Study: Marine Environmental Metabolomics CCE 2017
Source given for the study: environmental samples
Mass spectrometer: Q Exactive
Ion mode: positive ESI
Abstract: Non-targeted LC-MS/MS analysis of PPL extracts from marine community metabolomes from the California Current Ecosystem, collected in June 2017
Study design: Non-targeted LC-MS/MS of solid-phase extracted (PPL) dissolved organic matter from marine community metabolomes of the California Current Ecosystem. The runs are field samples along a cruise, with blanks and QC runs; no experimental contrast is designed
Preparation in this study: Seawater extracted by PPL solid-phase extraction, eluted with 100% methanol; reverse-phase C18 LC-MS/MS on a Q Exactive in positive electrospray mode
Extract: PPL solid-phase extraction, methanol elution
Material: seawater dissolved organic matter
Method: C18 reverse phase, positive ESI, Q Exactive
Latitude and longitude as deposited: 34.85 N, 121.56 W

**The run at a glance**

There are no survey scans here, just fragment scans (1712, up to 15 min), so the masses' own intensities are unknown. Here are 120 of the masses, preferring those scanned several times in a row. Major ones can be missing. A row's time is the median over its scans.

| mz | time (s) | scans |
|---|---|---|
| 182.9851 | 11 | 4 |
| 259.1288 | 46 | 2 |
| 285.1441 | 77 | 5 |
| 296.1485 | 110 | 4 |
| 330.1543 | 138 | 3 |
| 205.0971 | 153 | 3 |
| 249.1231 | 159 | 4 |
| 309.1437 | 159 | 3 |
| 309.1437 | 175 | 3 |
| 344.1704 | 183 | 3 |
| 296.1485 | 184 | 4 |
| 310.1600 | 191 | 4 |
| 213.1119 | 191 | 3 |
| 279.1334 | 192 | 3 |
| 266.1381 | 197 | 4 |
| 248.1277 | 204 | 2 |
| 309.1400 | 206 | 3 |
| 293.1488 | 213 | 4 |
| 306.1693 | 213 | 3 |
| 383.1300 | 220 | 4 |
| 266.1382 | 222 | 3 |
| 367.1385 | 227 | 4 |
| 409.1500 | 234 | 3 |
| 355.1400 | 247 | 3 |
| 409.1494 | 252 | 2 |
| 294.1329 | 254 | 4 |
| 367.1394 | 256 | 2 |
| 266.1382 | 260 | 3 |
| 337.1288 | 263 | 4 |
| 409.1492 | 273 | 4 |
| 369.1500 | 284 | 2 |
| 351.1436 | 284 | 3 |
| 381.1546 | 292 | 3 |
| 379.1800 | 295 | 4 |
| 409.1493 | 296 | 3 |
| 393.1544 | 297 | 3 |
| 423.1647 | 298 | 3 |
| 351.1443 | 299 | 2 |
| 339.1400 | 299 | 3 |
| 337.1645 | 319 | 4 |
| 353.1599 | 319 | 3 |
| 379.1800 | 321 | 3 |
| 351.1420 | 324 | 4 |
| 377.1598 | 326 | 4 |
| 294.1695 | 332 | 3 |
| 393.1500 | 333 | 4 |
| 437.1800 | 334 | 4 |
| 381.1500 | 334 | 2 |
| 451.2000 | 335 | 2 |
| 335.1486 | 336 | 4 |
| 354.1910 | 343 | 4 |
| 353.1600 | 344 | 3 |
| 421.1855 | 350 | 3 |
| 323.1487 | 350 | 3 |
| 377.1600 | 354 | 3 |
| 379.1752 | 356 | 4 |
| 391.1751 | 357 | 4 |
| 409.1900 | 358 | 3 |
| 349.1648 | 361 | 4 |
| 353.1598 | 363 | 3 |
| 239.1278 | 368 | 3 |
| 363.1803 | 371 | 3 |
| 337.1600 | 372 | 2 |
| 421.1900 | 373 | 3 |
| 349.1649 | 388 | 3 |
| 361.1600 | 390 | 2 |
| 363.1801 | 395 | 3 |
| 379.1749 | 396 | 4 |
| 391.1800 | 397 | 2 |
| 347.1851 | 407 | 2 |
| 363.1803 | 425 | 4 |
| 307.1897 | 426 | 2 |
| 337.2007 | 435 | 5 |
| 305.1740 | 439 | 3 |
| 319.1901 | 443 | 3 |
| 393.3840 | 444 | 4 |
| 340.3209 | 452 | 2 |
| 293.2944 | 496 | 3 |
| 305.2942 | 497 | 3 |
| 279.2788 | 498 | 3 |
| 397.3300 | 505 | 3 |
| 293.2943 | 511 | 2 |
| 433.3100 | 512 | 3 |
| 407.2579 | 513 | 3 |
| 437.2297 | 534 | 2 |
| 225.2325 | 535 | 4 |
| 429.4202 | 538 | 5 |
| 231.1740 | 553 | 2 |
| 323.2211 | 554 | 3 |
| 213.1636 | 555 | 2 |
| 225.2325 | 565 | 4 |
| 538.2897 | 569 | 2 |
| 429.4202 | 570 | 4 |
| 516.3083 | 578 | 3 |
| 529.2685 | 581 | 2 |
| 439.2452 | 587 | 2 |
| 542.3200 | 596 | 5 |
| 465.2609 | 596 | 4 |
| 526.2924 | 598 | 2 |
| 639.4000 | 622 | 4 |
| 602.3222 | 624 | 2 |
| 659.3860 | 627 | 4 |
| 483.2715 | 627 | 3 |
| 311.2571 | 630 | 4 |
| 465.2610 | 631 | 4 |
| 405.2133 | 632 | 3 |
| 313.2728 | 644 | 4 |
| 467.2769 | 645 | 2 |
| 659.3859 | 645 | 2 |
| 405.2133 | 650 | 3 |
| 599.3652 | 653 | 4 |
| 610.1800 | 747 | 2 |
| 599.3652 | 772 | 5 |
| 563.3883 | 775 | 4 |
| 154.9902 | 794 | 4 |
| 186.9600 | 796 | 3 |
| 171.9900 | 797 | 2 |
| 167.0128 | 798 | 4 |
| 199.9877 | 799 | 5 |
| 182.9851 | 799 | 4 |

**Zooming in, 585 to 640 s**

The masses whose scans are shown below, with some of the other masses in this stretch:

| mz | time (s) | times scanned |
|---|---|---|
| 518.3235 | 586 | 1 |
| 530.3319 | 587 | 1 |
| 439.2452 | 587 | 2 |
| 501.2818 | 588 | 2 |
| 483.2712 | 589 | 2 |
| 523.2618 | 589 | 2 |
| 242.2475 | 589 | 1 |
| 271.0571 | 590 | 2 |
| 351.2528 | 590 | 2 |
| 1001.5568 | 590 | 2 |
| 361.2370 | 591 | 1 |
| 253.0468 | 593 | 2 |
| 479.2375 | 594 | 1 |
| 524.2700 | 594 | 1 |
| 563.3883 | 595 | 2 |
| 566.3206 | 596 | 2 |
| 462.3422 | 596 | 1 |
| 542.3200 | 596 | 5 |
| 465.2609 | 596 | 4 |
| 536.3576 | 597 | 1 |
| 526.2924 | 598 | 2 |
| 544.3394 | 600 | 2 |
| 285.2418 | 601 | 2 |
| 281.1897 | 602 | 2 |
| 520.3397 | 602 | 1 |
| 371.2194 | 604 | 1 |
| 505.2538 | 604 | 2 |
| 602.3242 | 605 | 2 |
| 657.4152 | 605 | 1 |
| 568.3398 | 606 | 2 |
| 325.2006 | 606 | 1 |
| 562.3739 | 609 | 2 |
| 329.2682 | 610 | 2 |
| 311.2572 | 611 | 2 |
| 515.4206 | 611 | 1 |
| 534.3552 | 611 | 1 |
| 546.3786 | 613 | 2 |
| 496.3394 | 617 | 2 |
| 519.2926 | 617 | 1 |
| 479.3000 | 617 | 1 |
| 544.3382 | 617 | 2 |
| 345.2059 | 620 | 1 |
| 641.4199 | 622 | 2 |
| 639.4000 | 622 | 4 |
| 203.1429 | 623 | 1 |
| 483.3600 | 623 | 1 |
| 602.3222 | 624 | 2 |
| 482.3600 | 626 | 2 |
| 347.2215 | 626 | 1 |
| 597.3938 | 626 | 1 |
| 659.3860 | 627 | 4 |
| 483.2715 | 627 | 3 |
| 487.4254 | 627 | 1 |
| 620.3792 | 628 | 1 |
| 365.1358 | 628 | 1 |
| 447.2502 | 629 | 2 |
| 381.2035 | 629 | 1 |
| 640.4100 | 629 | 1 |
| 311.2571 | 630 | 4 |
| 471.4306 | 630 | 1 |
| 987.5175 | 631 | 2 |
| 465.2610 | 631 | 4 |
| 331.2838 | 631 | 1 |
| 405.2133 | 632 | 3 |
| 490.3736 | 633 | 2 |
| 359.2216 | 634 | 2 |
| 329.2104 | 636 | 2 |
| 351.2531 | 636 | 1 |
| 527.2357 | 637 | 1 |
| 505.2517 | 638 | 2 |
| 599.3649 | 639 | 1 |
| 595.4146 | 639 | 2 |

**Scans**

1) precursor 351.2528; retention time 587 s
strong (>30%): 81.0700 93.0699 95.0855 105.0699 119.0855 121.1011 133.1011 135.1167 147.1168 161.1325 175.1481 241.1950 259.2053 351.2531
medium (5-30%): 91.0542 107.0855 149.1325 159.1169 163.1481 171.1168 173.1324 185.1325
The ion is C21H35O4+. (p = 1.00).
Fragment ions:
  81.0700 C6H9+
  91.0542 C7H7+
  93.0699 C7H9+
  95.0855 C7H11+
  105.0699 C8H9+
  107.0855 C8H11+
  119.0855 C9H11+
  121.1011 C9H13+
  135.1167 C10H15+
  147.1168 C11H15+
  149.1325 C11H17+
  159.1169 C12H15+
  161.1325 C12H17+
  163.1481 C12H19+
  171.1168 C13H15+
  173.1324 C13H17+
  175.1481 C13H19+
  185.1325 C14H17+
  241.1950 C18H25+
  259.2053 C18H27O+
  351.2531 C21H35O4+ precursor

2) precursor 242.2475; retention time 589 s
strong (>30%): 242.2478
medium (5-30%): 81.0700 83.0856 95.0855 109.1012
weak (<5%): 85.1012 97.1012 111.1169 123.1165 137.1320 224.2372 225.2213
Ion C15H32NO+, likely [M+H]+ of C15H31NO; structure open. (p = 0.95).
Fragment ions:
  81.0700 C6H9+
  83.0856 C6H11+
  85.1012 C6H13+
  95.0855 C7H11+
  97.1012 C7H13+
  109.1012 C8H13+
  111.1169 C8H15+
  123.1165 C9H15+
  224.2372 C15H30N+
  225.2213 C15H29O+
  242.2478 C15H32NO+ precursor
Candidates for C15H31NO [M+H]+, with the chance of each:
  2-aminopentadec-4-en-1-ol, CCCCCCCCCCC=CCC(N)CO (0.31)
  15-aminopentadecan-2-one, CC(=O)CCCCCCCCCCCCCN (0.20)
  none of these (0.49)

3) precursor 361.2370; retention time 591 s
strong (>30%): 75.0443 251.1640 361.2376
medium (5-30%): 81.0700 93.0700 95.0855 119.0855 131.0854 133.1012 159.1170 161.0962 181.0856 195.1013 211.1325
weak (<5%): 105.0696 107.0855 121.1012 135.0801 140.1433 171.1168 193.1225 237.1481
The ion is C22H33O4+. (p = 0.99).
Fragment ions:
  75.0443 C3H7O2+
  81.0700 C6H9+
  93.0700 C7H9+
  95.0855 C7H11+
  105.0696 C8H9+
  107.0855 C8H11+
  119.0855 C9H11+
  121.1012 C9H13+
  131.0854 C10H11+
  135.0801 C9H11O+
  159.1170 C12H15+
  161.0962 C11H13O+
  171.1168 C13H15+
  181.0856 C10H13O3+
  193.1225 C12H17O2+
  195.1013 C11H15O3+
  211.1325 C12H19O3+
  237.1481 C14H21O3+
  251.1640 C15H23O3+
  361.2376 C22H33O4+ precursor

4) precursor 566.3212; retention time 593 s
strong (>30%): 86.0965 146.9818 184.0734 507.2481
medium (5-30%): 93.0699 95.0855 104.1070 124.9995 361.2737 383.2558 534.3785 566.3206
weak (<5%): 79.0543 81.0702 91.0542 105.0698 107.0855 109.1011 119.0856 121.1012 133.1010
The ion is C28H50NNaO7P+. (p = 0.95). Likely class: Glycerophospholipids.
Fragment ions:
  79.0543 C6H7+
  81.0702 C6H9+
  86.0965 C5H12N+
  93.0699 C7H9+
  95.0855 C7H11+
  104.1070 C5H14NO+
  146.9818 C2H5NaO4P+
  361.2737 C23H37O3+
  507.2481 C25H41NaO7P+
  566.3206 C28H50NNaO7P+ precursor

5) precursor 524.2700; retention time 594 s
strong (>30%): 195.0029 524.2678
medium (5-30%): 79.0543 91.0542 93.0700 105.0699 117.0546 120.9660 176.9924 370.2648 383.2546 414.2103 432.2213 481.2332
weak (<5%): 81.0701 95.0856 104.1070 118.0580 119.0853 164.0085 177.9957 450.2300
Fragments with one fitting formula: 119.0853 C9H11+, 117.0546 C5H9O3+, 105.0699 C8H9+, 104.1070 C5H14NO+, 95.0856 C7H11+, 93.0700 C7H9+, 91.0542 C7H7+, 81.0701 C6H9+, 79.0543 C6H7+. Commonly read as 91.0542 (benzyl or tropylium), though other structures fit. Formula: undetermined. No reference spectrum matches.

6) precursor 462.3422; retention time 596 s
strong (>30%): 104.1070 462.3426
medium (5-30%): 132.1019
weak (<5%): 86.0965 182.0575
The ion is C24H48NO7+. (p = 0.90).
Fragment ions:
  104.1070 C5H14NO+
  132.1019 C6H14NO2+
  462.3426 C24H48NO7+ precursor

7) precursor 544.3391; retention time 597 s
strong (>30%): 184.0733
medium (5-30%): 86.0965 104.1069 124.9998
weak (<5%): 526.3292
Level 3: LPC 20:4 | C28H50NO7P | [M+H]+.
Fragment ions:
  86.0965 C5H12N+
  104.1069 C5H14NO+
  124.9998 C2H6O4P+
  184.0733 C5H15NO4P+

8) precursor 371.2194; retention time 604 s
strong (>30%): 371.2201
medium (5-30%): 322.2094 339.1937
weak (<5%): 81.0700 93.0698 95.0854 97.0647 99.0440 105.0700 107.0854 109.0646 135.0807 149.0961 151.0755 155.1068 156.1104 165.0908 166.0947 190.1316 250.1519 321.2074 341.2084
Ion C21H32NaO4+, likely [M+Na]+ of C21H32O4; structure open. (p = 0.95).
Fragment ions:
  81.0700 C6H9+
  93.0698 C7H9+
  95.0854 C7H11+
  97.0647 C6H9O+
  99.0440 C5H7O2+
  105.0700 C8H9+
  107.0854 C8H11+
  109.0646 C7H9O+
  135.0807 C9H11O+
  149.0961 C10H13O+
  151.0755 C9H11O2+
  155.1068 C9H15O2+
  165.0908 C10H13O2+
  339.1937 C20H28NaO3+
  341.2084 C20H30NaO3+
  371.2201 C21H32NaO4+ precursor

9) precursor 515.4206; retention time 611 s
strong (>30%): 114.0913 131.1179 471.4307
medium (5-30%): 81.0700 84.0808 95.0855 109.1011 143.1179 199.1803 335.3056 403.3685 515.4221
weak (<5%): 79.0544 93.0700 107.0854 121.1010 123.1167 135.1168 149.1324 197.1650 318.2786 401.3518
Ion C32H55N2O3+, likely [M+H]+ of C32H54N2O3; structure open. (p = 0.94). Likely class: Prenol lipids.
Fragment ions:
  81.0700 C6H9+
  84.0808 C5H10N+
  95.0855 C7H11+
  109.1011 C8H13+
  114.0913 C6H12NO+
  121.1010 C9H13+
  123.1167 C9H15+
  131.1179 C6H15N2O+
  135.1168 C10H15+
  143.1179 C7H15N2O+
  149.1324 C11H17+
  199.1803 C11H23N2O+
  335.3056 C21H39N2O+
  403.3685 C26H47N2O+
  471.4307 C31H55N2O+
  515.4221 C32H55N2O3+ precursor

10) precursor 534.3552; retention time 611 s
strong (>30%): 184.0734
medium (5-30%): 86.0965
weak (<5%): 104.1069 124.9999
[M+H]+ of LPC 19:2, C27H52NO7P (rule-based lipid annotation).
Fragment ions:
  86.0965 C5H12N+
  124.9999 C2H6O4P+
  184.0734 C5H15NO4P+

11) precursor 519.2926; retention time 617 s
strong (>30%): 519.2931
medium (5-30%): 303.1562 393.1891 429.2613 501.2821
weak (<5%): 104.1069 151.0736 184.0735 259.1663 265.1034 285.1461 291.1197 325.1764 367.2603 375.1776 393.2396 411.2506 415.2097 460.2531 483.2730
Ion C27H44NaO8+, likely [M+Na]+ of C27H44O8; structure open. (p = 0.98).
Fragment ions:
  259.1663 C15H24NaO2+
  285.1461 C16H22NaO3+
  291.1197 C14H20NaO5+
  303.1562 C16H24NaO4+
  367.2603 C23H36NaO2+
  375.1776 C19H28NaO6+
  393.1891 C19H30NaO7+
  411.2506 C24H36NaO4+
  415.2097 C22H32NaO6+
  429.2613 C24H38NaO5+
  501.2821 C27H42NaO7+
  519.2931 C27H44NaO8+ precursor

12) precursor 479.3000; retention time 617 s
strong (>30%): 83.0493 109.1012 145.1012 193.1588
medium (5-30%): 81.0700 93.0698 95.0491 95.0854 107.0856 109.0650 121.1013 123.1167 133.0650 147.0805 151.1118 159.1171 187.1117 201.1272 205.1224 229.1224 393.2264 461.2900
The ion is C27H43O7+. (p = 1.00).
Fragment ions:
  81.0700 C6H9+
  83.0493 C5H7O+
  93.0698 C7H9+
  95.0491 C6H7O+
  95.0854 C7H11+
  107.0856 C8H11+
  109.0650 C7H9O+
  109.1012 C8H13+
  121.1013 C9H13+
  123.1167 C9H15+
  133.0650 C9H9O+
  147.0805 C10H11O+
  151.1118 C10H15O+
  159.1171 C12H15+
  187.1117 C13H15O+
  193.1588 C13H21O+
  201.1272 C14H17O+
  205.1224 C13H17O2+
  229.1224 C15H17O2+
  393.2264 C22H33O6+
  461.2900 C27H41O6+

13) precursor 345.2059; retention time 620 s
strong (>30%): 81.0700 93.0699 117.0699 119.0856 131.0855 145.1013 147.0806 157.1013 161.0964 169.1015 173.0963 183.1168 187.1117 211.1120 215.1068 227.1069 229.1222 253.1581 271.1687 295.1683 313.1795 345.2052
The ion is C21H29O4+. (p = 1.00).
Fragment ions:
  81.0700 C6H9+
  93.0699 C7H9+
  117.0699 C9H9+
  119.0856 C9H11+
  131.0855 C10H11+
  147.0806 C10H11O+
  157.1013 C12H13+
  161.0964 C11H13O+
  169.1015 C13H13+
  173.0963 C12H13O+
  183.1168 C14H15+
  187.1117 C13H15O+
  211.1120 C15H15O+
  215.1068 C14H15O2+
  227.1069 C15H15O2+
  229.1222 C15H17O2+
  253.1581 C18H21O+
  271.1687 C18H23O2+
  295.1683 C20H23O2+
  313.1795 C20H25O3+
  345.2052 C21H29O4+ precursor

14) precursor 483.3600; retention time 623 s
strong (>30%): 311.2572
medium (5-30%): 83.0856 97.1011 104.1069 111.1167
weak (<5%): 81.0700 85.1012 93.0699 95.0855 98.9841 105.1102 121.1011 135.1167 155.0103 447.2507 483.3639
Fragments with one fitting formula: 111.1167 C8H15+, 104.1069 C5H14NO+, 97.1011 C7H13+, 83.0856 C6H11+. Candidate ion formulas, none certain: C27H51N2O3S+ 0.10. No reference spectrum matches.

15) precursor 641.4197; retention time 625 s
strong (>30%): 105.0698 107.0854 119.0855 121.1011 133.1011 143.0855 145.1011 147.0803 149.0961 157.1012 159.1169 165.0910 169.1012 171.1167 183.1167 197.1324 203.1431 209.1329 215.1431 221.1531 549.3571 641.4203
The ion is C42H57O5+. (p = 0.95). Likely class: Prenol lipids.
Fragment ions:
  105.0698 C8H9+
  107.0854 C8H11+
  119.0855 C9H11+
  121.1011 C9H13+
  143.0855 C11H11+
  147.0803 C10H11O+
  149.0961 C10H13O+
  157.1012 C12H13+
  159.1169 C12H15+
  165.0910 C10H13O2+
  169.1012 C13H13+
  171.1167 C13H15+
  183.1167 C14H15+
  197.1324 C15H17+
  203.1431 C14H19O+
  209.1329 C16H17+
  215.1431 C15H19O+
  221.1531 C14H21O2+
  549.3571 C35H49O5+
  641.4203 C42H57O5+ precursor
Candidates for C42H58O6 [M+H-H2O]+, with the chance of each:
  Fucoxanthin, CC(=O)OC1CC(C)(C)C(=C=CC(C)=CC=CC(C)=CC=CC=C(C)C=CC=C(C)C(=O)CC23OC2(C)CC(O)CC3(C)C)C(C)(O)C1 (0.23)
  none of these (0.77)

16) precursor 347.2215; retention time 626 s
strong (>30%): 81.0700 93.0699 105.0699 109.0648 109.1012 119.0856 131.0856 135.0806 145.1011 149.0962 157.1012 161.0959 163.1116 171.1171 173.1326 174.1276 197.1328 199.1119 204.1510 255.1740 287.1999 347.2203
Ion C21H31O4+, likely [M+H]+ of C21H30O4; structure open. (p = 0.84).
Fragment ions:
  81.0700 C6H9+
  93.0699 C7H9+
  105.0699 C8H9+
  109.0648 C7H9O+
  109.1012 C8H13+
  119.0856 C9H11+
  131.0856 C10H11+
  135.0806 C9H11O+
  149.0962 C10H13O+
  157.1012 C12H13+
  161.0959 C11H13O+
  163.1116 C11H15O+
  171.1171 C13H15+
  173.1326 C13H17+
  197.1328 C15H17+
  199.1119 C14H15O+
  204.1510 C14H20O+•
  255.1740 C18H23O+
  287.1999 C19H27O2+
  347.2203 C21H31O4+ precursor

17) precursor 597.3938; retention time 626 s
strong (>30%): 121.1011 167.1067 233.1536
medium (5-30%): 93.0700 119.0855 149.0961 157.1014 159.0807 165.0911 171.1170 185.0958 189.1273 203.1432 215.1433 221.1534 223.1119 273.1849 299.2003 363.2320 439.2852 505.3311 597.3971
Best ion formula, uncertain: C40H53O4+. (p = 0.77). Likely class: Prenol lipids.
Fragment ions:
  93.0700 C7H9+
  119.0855 C9H11+
  121.1011 C9H13+
  149.0961 C10H13O+
  157.1014 C12H13+
  159.0807 C11H11O+
  165.0911 C10H13O2+
  167.1067 C10H15O2+
  171.1170 C13H15+
  185.0958 C13H13O+
  189.1273 C13H17O+
  203.1432 C14H19O+
  215.1433 C15H19O+
  221.1534 C14H21O2+
  223.1119 C16H15O+
  233.1536 C15H21O2+
  273.1849 C18H25O2+
  299.2003 C20H27O2+
  363.2320 C25H31O2+
  439.2852 C28H39O4+
  505.3311 C33H45O4+
  597.3971 C40H53O4+ precursor

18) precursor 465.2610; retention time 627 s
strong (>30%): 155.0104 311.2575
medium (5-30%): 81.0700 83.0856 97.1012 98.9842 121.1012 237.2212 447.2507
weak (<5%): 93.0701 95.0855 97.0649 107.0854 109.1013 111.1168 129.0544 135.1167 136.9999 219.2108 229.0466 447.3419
Tentatively the lipid LPG 16:1 (C22H43O9P, [M+H-H2O]+). (p = 0.60).
Fragment ions:
  81.0700 C6H9+
  83.0856 C6H11+
  95.0855 C7H11+
  97.1012 C7H13+
  98.9842 H4O4P+
  121.1012 C9H13+
  135.1167 C10H15+
  136.9999 C3H6O4P+
  155.0104 C3H8O5P+
  237.2212 C16H29O+
  311.2575 C19H35O3+
  447.2507 C22H40O7P+

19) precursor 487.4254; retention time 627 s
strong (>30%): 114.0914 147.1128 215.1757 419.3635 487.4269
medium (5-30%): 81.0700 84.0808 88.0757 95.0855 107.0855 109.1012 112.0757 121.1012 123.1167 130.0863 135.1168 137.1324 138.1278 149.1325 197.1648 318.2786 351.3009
Best ion formula, uncertain: C31H55N2O2+. (p = 0.89).
Fragment ions:
  81.0700 C6H9+
  84.0808 C5H10N+
  88.0757 C4H10NO+
  95.0855 C7H11+
  107.0855 C8H11+
  109.1012 C8H13+
  112.0757 C6H10NO+
  114.0914 C6H12NO+
  121.1012 C9H13+
  123.1167 C9H15+
  130.0863 C6H12NO2+
  135.1168 C10H15+
  137.1324 C10H17+
  138.1278 C9H16N+
  147.1128 C6H15N2O2+
  149.1325 C11H17+
  197.1648 C11H21N2O+
  215.1757 C11H23N2O2+
  318.2786 C21H36NO+
  351.3009 C21H39N2O2+
  419.3635 C26H47N2O2+
  487.4269 C31H55N2O2+ precursor

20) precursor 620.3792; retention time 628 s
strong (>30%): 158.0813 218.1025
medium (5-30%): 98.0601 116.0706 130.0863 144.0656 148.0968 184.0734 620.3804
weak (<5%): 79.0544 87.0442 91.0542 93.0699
Candidate ion formulas, none certain: C34H54NO9+ 0.80. If C34H54NO9+: assigned ions: 218.1025 C9H16NO5+, 158.0813 C7H12NO3+. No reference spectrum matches.

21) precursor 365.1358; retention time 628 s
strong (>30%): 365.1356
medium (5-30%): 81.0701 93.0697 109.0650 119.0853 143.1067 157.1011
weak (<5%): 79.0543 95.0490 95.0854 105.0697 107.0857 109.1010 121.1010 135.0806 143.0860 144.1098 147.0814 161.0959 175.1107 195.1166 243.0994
Best ion formula, uncertain: C20H22NaO5+. (p = 0.71).
Fragment ions:
  79.0543 C6H7+
  81.0701 C6H9+
  93.0697 C7H9+
  95.0490 C6H7O+
  95.0854 C7H11+
  105.0697 C8H9+
  107.0857 C8H11+
  109.0650 C7H9O+
  109.1010 C8H13+
  119.0853 C9H11+
  121.1010 C9H13+
  135.0806 C9H11O+
  143.0860 C11H11+
  143.1067 C8H15O2+
  147.0814 C10H11O+
  157.1011 C12H13+
  161.0959 C11H13O+
  195.1166 C15H15+
  243.0994 C13H16NaO3+
  365.1356 C20H22NaO5+ precursor

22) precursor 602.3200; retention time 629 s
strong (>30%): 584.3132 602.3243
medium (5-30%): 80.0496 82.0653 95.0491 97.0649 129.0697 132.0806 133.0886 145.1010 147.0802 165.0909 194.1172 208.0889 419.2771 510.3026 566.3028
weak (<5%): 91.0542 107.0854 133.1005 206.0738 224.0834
Fragments with one fitting formula: 132.0806 C9H10N+, 129.0697 C10H9+, 107.0854 C8H11+, 97.0649 C6H9O+, 95.0491 C6H7O+, 91.0542 C7H7+, 82.0653 C5H8N+, 80.0496 C5H6N+. Candidate ion formulas, none certain: C35H44N3O6+ 0.15. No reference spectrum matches.

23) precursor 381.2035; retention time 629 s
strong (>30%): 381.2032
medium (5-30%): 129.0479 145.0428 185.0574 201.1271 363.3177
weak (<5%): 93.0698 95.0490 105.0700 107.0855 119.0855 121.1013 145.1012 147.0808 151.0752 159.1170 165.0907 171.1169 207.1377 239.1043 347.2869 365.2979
Best ion formula, uncertain: C22H30NaO4+. (p = 0.87).
Fragment ions:
  93.0698 C7H9+
  95.0490 C6H7O+
  105.0700 C8H9+
  107.0855 C8H11+
  119.0855 C9H11+
  121.1013 C9H13+
  147.0808 C10H11O+
  151.0752 C9H11O2+
  159.1170 C12H15+
  165.0907 C10H13O2+
  171.1169 C13H15+
  185.0574 C10H10NaO2+
  201.1271 C14H17O+
  207.1377 C13H19O2+
  239.1043 C14H16NaO2+
  381.2032 C22H30NaO4+ precursor
Candidates for C22H30O4 [M+Na]+, with the chance of each:
  Canrenoic acid, CC12CCC(=O)C=C1C=CC1C2CCC2(C)C1CCC2(O)CCC(=O)O (0.25)
  Indoxamycin F, C=C1C(O)C(C)(C=CC(=O)O)C2C(C)=CC3(C)C(C(C)=CC)OC1C23C (0.04)
  Potamogetonyde, C=C1CCC2C(C)(COC(C)=O)CCCC2(C=O)C1CCc1ccoc1 (0.04)
  none of these (0.67)

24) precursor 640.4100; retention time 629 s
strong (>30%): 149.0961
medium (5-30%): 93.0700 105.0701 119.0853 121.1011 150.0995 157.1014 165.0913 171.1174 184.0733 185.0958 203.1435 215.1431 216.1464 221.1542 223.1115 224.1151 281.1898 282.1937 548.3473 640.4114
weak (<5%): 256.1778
Fragments with one fitting formula: 171.1174 C13H15+, 165.0913 C10H13O2+, 157.1014 C12H13+, 149.0961 C10H13O+, 121.1011 C9H13+, 119.0853 C9H11+, 105.0701 C8H9+, 93.0700 C7H9+. Candidate ion formulas, none certain: C40H54N3O4+ 0.27. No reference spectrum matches.

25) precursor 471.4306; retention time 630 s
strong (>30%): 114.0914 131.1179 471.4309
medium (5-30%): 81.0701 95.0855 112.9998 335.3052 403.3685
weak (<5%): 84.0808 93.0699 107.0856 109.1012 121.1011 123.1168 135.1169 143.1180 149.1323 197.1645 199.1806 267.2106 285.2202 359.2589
Ion C31H55N2O+, likely [M+H]+ of C31H54N2O; structure open. (p = 0.96).
Fragment ions:
  81.0701 C6H9+
  84.0808 C5H10N+
  93.0699 C7H9+
  95.0855 C7H11+
  107.0856 C8H11+
  109.1012 C8H13+
  114.0914 C6H12NO+
  121.1011 C9H13+
  123.1168 C9H15+
  131.1179 C6H15N2O+
  135.1169 C10H15+
  143.1180 C7H15N2O+
  149.1323 C11H17+
  197.1645 C11H21N2O+
  199.1806 C11H23N2O+
  285.2202 C20H29O+
  335.3052 C21H39N2O+
  403.3685 C26H47N2O+
  471.4309 C31H55N2O+ precursor
Candidates for C31H54N2O [M+H]+, with the chance of each:
  CC(=O)NCCCCN(CC=C(C)C)CC=C(C)CCC=C(C)CCC=C(C)CCC=C(C)C (in silico) (0.10)
  none of these (0.90)

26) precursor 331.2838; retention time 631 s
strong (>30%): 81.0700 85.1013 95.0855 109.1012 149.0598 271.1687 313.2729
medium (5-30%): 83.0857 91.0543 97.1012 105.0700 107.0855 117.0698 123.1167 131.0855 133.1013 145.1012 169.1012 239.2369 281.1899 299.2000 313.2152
Ion C19H39O4+, likely [M+H]+ of C19H38O4; structure open. (p = 0.99).
Fragment ions:
  81.0700 C6H9+
  83.0857 C6H11+
  85.1013 C6H13+
  91.0543 C7H7+
  95.0855 C7H11+
  97.1012 C7H13+
  105.0700 C8H9+
  107.0855 C8H11+
  109.1012 C8H13+
  117.0698 C9H9+
  123.1167 C9H15+
  131.0855 C10H11+
  239.2369 C16H31O+
  313.2729 C19H37O3+

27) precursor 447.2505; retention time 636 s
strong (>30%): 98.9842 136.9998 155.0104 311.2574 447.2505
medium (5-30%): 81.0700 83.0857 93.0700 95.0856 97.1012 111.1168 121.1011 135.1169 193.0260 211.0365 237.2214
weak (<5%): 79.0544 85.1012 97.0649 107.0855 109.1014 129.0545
Appears at about the same time as scan 18, and the two masses fit one molecule, C22H43O9P, as [M+H-H2O]+ there and [M+H-2H2O]+ here. The ion is then C22H40O7P+.
Fragment ions:
  79.0544 C6H7+
  81.0700 C6H9+
  83.0857 C6H11+
  93.0700 C7H9+
  95.0856 C7H11+
  97.1012 C7H13+
  98.9842 H4O4P+
  107.0855 C8H11+
  109.1014 C8H13+
  111.1168 C8H15+
  121.1011 C9H13+
  135.1169 C10H15+
  136.9998 C3H6O4P+
  155.0104 C3H8O5P+
  193.0260 C6H10O5P+
  211.0365 C6H12O6P+
  237.2214 C16H29O+
  311.2574 C19H35O3+
  447.2505 C22H40O7P+ precursor

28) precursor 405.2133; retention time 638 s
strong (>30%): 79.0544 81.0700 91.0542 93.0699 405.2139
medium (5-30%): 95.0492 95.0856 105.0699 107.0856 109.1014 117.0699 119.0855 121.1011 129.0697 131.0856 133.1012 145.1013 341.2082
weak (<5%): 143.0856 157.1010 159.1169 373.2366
Fragments with one fitting formula: 159.1169 C12H15+, 157.1010 C12H13+, 143.0856 C11H11+, 131.0856 C10H11+, 129.0697 C10H9+, 121.1011 C9H13+, 119.0855 C9H11+, 117.0699 C9H9+, 109.1014 C8H13+, 107.0856 C8H11+, 105.0699 C8H9+, 95.0856 C7H11+, 95.0492 C6H7O+, 93.0699 C7H9+, 91.0542 C7H7+, 81.0700 C6H9+, 79.0544 C6H7+. Commonly read as 91.0542 (benzyl or tropylium), though other structures fit. Candidate ion formulas, none certain: C20H29N4O5+ 0.26. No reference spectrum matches.

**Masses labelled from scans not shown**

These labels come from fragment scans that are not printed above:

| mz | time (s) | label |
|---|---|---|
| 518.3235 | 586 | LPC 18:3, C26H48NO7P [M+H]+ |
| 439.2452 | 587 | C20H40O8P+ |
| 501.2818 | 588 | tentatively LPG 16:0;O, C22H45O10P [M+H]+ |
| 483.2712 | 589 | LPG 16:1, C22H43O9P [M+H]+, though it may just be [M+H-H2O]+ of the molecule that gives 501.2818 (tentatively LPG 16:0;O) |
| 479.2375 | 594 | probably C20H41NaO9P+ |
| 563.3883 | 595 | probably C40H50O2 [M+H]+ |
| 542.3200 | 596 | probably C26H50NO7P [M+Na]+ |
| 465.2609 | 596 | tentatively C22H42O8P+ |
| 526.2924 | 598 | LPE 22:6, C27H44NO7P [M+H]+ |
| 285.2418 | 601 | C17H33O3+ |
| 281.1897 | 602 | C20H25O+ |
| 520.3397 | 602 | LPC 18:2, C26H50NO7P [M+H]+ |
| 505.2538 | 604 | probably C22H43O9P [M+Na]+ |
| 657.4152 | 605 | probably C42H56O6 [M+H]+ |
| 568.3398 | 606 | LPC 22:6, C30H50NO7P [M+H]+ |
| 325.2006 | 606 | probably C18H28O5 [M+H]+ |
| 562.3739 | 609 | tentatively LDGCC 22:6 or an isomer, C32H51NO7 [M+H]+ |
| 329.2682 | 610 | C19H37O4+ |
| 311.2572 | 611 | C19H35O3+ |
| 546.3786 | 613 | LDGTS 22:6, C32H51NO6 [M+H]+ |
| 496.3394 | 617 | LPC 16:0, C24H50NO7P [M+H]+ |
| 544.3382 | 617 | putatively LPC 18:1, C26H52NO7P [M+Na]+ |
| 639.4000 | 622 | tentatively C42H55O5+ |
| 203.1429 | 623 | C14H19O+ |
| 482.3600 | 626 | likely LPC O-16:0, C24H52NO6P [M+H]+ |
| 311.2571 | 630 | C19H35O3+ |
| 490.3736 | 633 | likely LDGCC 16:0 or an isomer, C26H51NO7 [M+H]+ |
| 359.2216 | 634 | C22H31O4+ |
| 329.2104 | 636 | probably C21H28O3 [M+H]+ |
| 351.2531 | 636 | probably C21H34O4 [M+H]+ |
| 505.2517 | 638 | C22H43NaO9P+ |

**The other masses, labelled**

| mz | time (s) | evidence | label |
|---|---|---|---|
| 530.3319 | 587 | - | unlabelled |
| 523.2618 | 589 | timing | probably [M+Na]+ of the molecule that gives 501.2818 (tentatively LPG 16:0;O) |
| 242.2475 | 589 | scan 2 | probably C15H31NO [M+H]+ |
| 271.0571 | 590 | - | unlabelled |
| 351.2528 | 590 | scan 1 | C21H35O4+ |
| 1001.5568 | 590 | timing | probably [2M+H]+ of the molecule that gives 501.2818 (tentatively LPG 16:0;O) |
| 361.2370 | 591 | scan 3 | C22H33O4+ |
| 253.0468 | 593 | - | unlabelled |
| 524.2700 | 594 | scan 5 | unlabelled |
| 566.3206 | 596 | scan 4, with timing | probably [M+Na]+ of the molecule that gives 544.3394 (LPC 20:4) |
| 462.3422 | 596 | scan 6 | C24H48NO7+ |
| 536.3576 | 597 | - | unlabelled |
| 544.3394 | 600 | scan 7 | LPC 20:4, C28H50NO7P [M+H]+ |
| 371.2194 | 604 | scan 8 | probably C21H32O4 [M+Na]+ |
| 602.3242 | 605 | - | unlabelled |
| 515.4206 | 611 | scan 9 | probably C32H54N2O3 [M+H]+ |
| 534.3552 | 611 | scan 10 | LPC 19:2, C27H52NO7P [M+H]+ |
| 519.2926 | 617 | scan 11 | probably C27H44O8 [M+Na]+ |
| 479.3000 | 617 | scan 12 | C27H43O7+ |
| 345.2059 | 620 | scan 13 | C21H29O4+ |
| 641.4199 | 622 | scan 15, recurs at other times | C42H57O5+ (perhaps background, or a peak's tail) |
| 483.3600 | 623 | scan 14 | unlabelled |
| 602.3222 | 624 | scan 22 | unlabelled |
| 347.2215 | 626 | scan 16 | probably C21H30O4 [M+H]+ |
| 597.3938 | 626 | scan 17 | tentatively C40H53O4+ |
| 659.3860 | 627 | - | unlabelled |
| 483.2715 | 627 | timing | probably [M+H]+ of the molecule that gives 465.2610 (tentatively LPG 16:1) |
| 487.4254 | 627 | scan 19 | tentatively C31H55N2O2+ |
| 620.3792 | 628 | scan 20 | unlabelled |
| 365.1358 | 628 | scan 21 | tentatively C20H22NaO5+ |
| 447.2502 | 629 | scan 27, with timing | probably [M+H-2H2O]+ of the molecule that gives 465.2610 (tentatively LPG 16:1) |
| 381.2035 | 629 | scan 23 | tentatively C22H30NaO4+ |
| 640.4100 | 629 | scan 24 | unlabelled |
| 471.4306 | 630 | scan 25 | probably C31H54N2O [M+H]+ |
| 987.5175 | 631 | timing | probably [2M+Na]+ of the molecule that gives 465.2610 (tentatively LPG 16:1) |
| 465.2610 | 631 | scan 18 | tentatively LPG 16:1, C22H43O9P [M+H-H2O]+ |
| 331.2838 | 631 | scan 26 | probably C19H38O4 [M+H]+ |
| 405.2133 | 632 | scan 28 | unlabelled |
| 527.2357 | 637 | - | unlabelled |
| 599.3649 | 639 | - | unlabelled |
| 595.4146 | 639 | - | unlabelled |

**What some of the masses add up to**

- At 588 s, 3 masses probably come from one molecule, tentatively LPG 16:0;O (C22H45O10P): 501.2818 [M+H]+, 523.2618 [M+Na]+ and 1001.5568 [2M+H]+.
- At 600 s, 2 masses probably come from one molecule, LPC 20:4 (C28H50NO7P): 544.3394 [M+H]+ and 566.3206 [M+Na]+.
- At 631 s, 4 masses probably come from one molecule, tentatively LPG 16:1 (C22H43O9P): 465.2610 [M+H-H2O]+, 483.2715 [M+H]+, 447.2502 [M+H-2H2O]+ and 987.5175 [2M+Na]+.